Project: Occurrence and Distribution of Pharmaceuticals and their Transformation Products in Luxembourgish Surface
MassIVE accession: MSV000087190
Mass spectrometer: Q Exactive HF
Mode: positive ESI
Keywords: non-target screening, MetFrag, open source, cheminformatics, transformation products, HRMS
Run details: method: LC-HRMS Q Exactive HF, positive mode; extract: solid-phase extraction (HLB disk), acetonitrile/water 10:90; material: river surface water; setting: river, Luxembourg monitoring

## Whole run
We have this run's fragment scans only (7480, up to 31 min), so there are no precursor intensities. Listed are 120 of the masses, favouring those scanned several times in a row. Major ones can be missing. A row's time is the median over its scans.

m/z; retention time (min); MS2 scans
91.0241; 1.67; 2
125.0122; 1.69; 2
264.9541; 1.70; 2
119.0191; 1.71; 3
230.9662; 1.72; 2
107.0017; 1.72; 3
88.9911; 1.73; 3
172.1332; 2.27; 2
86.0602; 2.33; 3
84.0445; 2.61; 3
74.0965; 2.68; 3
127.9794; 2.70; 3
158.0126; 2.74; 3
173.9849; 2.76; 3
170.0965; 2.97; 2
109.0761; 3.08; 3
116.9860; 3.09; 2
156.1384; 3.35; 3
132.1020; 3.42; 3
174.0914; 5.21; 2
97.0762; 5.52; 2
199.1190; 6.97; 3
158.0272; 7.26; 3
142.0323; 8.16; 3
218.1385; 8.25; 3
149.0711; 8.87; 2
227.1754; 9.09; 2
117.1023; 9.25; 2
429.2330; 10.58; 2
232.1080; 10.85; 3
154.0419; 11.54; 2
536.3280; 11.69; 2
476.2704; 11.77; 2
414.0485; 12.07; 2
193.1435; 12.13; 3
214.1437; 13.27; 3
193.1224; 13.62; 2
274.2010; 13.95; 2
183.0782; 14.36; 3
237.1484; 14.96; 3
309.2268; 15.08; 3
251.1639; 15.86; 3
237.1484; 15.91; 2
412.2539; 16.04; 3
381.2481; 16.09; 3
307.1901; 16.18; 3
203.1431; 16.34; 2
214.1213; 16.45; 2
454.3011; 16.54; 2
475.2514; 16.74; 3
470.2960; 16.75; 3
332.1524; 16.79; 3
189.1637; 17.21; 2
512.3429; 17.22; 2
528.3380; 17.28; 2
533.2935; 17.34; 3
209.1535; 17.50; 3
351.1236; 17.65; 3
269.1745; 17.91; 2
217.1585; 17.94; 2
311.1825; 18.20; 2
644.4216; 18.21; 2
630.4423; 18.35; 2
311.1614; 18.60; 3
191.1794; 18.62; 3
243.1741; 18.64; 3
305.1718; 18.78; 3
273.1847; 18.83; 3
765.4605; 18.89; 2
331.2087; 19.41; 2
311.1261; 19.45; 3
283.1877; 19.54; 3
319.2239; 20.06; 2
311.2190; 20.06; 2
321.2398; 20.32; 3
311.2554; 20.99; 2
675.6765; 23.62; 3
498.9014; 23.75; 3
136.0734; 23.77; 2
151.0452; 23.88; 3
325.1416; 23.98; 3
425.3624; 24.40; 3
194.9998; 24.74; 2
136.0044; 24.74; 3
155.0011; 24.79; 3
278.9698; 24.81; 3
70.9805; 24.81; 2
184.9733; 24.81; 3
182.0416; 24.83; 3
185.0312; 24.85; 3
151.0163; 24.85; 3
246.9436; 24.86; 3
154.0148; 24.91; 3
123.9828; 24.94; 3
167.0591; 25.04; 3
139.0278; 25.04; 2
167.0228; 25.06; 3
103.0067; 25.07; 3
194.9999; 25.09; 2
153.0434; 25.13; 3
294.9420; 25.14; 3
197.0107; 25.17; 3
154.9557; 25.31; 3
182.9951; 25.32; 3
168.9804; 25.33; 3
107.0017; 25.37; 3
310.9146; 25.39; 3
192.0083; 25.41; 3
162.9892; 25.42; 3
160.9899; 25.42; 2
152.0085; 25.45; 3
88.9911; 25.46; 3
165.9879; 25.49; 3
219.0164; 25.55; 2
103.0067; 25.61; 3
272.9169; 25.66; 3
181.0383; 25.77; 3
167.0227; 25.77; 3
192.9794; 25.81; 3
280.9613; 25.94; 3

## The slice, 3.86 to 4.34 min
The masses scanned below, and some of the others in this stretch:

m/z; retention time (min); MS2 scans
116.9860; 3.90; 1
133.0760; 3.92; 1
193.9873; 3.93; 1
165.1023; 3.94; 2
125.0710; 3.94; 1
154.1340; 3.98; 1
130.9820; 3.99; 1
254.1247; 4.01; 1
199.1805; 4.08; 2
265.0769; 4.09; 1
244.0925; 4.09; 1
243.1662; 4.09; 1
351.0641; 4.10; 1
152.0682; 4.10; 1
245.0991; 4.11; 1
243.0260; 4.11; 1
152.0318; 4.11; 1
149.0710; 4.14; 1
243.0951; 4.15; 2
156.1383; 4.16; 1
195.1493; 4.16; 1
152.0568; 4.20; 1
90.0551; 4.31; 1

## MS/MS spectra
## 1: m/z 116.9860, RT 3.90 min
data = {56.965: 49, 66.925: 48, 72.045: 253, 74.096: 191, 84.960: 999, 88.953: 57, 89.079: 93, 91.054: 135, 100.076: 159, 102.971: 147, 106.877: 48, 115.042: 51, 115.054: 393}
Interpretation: Likely calcium adduct ion: CaC2H5O3+.

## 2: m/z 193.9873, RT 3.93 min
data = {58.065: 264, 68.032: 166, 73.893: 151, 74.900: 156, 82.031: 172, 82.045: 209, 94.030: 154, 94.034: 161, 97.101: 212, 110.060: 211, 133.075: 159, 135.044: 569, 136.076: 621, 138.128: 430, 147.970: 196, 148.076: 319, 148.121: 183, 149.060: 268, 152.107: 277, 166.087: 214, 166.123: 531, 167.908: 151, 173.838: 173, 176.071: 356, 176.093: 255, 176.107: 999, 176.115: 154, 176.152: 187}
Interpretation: Formula: undetermined. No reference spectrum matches.

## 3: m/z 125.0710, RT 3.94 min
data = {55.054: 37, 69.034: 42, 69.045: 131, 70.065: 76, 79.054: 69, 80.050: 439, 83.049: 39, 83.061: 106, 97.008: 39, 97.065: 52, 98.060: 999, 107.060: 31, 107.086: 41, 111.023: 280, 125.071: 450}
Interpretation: C6H9N2O+; most likely C6H8N2O as [M+H]+. No structure assigned.
Annotated peaks: 69.034 C4H5O+ (loss of C2H4N2); 69.045 C3H5N2+ (loss of C3H4O); 70.065 C4H8N+ (loss of C2HNO); 80.050 C5H6N+ (loss of CH3NO); 83.061 C4H7N2+ (loss of C2H2O); 98.060 C5H8NO+ (loss of HCN); 125.071 C6H9N2O+ (precursor)

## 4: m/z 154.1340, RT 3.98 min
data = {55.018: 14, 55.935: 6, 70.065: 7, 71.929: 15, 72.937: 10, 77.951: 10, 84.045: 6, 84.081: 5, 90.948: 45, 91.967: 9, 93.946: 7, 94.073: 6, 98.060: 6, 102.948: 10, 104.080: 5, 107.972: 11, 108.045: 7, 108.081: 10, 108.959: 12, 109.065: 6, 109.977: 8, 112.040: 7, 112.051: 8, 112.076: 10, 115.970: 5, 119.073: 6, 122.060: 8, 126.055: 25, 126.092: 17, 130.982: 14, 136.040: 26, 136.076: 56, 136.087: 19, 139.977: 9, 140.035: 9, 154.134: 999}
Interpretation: By mass alone: 108.081 C7H10N+, 84.081 C5H10N+, 70.065 C4H8N+. Formula: undetermined. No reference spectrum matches.

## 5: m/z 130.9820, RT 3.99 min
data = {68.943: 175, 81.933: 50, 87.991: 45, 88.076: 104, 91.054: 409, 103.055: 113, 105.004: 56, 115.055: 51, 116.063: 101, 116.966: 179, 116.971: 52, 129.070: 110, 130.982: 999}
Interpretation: Formula: undetermined. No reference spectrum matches.

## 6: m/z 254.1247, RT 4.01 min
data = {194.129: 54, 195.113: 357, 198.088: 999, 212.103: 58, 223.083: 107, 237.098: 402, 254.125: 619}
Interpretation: C10H16N5O3+; most likely C10H15N5O3 as [M+H]+. No structure assigned.
Annotated peaks: 198.088 C8H12N3O3+ (loss of C2H4N2); 212.103 C9H14N3O3+ (loss of CH2N2); 223.083 C9H11N4O3+ (loss of CH5N); 237.098 C10H13N4O3+ (loss of NH3); 254.125 C10H16N5O3+ (precursor)

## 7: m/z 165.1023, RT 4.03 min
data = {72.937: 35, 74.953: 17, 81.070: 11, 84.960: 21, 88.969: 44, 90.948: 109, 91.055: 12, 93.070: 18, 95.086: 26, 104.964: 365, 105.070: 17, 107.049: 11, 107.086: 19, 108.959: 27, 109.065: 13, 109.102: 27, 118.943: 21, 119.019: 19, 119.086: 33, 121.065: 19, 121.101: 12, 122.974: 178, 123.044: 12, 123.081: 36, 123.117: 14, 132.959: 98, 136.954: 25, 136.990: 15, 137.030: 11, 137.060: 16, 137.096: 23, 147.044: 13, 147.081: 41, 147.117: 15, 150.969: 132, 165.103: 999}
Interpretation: Best ion formula, uncertain: C9H13N2O+. The call may need more than this one scan.

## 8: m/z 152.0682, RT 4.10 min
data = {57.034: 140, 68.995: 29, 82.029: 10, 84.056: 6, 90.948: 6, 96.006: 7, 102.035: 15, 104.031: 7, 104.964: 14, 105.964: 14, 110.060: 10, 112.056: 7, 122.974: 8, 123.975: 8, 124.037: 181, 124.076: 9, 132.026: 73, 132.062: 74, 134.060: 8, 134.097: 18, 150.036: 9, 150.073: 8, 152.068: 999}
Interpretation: Ion formula C6H11NNaO2+; adduct and structure open. This ion alone may not settle the call.
Annotated peaks: 57.034 C3H5O+ (loss of C3H6NNaO); 68.995 CH2NaO2+ (loss of C5H9N); 82.029 C4H4NO+; 110.060 C6H8NO+; 124.037 C4H7NNaO2+ (loss of C2H4); 152.068 C6H11NNaO2+ (precursor)

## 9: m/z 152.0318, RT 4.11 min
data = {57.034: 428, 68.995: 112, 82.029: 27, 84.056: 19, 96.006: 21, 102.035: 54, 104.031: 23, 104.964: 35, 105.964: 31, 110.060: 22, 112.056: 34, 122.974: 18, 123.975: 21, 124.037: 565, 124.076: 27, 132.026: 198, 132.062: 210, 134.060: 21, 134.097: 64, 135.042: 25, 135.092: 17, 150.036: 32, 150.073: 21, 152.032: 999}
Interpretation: Ion formula C5H7NNaO3+; adduct and structure open. This ion alone may not settle the call.
Annotated peaks: 57.034 C3H5O+ (loss of C2H2NNaO2); 68.995 CH2NaO2+ (loss of C4H5NO); 82.029 C4H4NO+ (loss of CH3NaO2); 124.037 C4H7NNaO2+ (loss of CO); 152.032 C5H7NNaO3+ (precursor)

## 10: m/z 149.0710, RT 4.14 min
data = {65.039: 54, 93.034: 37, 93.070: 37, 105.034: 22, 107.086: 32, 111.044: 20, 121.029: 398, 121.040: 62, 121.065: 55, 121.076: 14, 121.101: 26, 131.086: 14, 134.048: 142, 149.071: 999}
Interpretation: Ion formula C8H9N2O+; adduct and structure open.

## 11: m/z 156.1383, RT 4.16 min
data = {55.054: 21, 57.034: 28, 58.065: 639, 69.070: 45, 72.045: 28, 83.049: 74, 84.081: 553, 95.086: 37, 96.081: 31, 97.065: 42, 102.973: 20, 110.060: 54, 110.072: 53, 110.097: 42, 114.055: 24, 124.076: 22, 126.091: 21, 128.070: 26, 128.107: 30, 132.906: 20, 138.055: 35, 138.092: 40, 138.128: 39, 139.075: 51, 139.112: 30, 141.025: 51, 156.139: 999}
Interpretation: Ion formula C9H18NO+; adduct and structure open.
Annotated peaks: 57.034 C3H5O+ (loss of C6H13N); 58.065 C3H8N+ (loss of C6H10O); 69.070 C5H9+ (loss of C4H9NO); 72.045 C3H6NO+ (loss of C6H12); 83.049 C5H7O+ (loss of C4H11N); 84.081 C5H10N+ (loss of C4H8O); 95.086 C7H11+ (loss of C2H7NO); 96.081 C6H10N+ (loss of C3H8O); 97.065 C6H9O+ (loss of C3H9N); 110.097 C7H12N+ (loss of C2H6O); 128.107 C7H14NO+ (loss of C2H4); 138.128 C9H16N+ (loss of H2O); 139.112 C9H15O+ (loss of NH3); 156.139 C9H18NO+ (precursor)

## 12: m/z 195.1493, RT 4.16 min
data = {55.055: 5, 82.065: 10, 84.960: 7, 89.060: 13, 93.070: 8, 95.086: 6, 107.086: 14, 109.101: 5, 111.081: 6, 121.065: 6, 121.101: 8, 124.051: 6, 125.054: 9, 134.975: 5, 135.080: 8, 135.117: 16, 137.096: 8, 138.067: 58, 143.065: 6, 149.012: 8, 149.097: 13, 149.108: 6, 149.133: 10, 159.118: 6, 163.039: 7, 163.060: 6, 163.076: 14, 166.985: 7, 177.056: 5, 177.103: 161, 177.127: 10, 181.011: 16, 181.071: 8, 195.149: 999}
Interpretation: Best ion formula, uncertain: C11H19N2O+. The call may need more than this one scan.

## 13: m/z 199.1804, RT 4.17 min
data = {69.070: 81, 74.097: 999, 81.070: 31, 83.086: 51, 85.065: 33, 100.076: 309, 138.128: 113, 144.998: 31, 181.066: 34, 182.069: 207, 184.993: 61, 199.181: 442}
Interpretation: C11H23N2O+; most likely C11H22N2O as [M+H]+. No structure assigned. Class: Organic carbonic acids and derivatives.
Chance of each structure for C11H22N2O [M+H]+: 0.27 3-cyclohexyl-1,1-diethylurea, CCN(CC)C(=O)NC1CCCCC1; 0.73 something else
Annotated peaks: 69.070 C5H9+; 74.097 C4H12N+; 83.086 C6H11+; 100.076 C5H10NO+ (loss of C6H13N); 138.128 C9H16N+ (loss of C2H7NO); 199.181 C11H23N2O+ (precursor)

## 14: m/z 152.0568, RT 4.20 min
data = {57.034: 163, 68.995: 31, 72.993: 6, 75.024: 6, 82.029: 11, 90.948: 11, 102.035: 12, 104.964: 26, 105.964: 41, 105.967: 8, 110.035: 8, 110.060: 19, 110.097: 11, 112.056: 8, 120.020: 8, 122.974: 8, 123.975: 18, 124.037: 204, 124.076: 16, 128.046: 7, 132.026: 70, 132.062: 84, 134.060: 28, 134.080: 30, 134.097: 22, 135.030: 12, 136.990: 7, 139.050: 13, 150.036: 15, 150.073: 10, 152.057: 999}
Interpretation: Best ion formula, uncertain: C5H6N5O+. The call may need more than this one scan.

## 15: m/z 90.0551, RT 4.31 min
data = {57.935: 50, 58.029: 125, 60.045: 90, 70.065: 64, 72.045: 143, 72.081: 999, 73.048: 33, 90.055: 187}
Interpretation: C3H8NO2+; most likely C3H7NO2 as [M+H]+. No structure assigned.

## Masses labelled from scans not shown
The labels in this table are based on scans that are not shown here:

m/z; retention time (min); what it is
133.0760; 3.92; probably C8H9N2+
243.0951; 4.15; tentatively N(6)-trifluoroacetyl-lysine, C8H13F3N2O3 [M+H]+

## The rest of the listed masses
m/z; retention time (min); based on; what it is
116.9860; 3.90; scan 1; probably a calcium adduct ion
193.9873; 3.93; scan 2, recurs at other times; unlabelled (perhaps background, or a peak's tail)
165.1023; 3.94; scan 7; tentatively C9H13N2O+
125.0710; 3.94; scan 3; probably C6H8N2O [M+H]+
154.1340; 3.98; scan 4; unlabelled
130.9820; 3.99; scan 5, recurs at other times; unlabelled (perhaps background, or a peak's tail)
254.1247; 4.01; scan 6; probably C10H15N5O3 [M+H]+
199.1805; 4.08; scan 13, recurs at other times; probably C11H22N2O [M+H]+ (perhaps background, or a peak's tail)
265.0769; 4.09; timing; probably [M+Na]+ of the molecule that gives 243.0951 (tentatively N(6)-trifluoroacetyl-lysine)
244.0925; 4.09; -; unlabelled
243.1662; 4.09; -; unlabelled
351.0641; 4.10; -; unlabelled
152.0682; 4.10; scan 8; probably C6H11NNaO2+
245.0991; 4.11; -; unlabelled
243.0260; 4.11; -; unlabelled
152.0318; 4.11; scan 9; probably C5H7NNaO3+
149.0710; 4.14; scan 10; probably C8H9N2O+
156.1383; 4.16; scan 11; C9H18NO+
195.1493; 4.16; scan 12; tentatively C11H19N2O+
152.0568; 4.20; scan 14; tentatively C5H6N5O+
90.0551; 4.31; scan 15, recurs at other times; probably C3H7NO2 [M+H]+ (perhaps background, or a peak's tail)

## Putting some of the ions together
- At 4.15 min, 2 masses probably come from one molecule, tentatively N(6)-trifluoroacetyl-lysine (C8H13F3N2O3): 243.0951 [M+H]+ and 265.0769 [M+Na]+.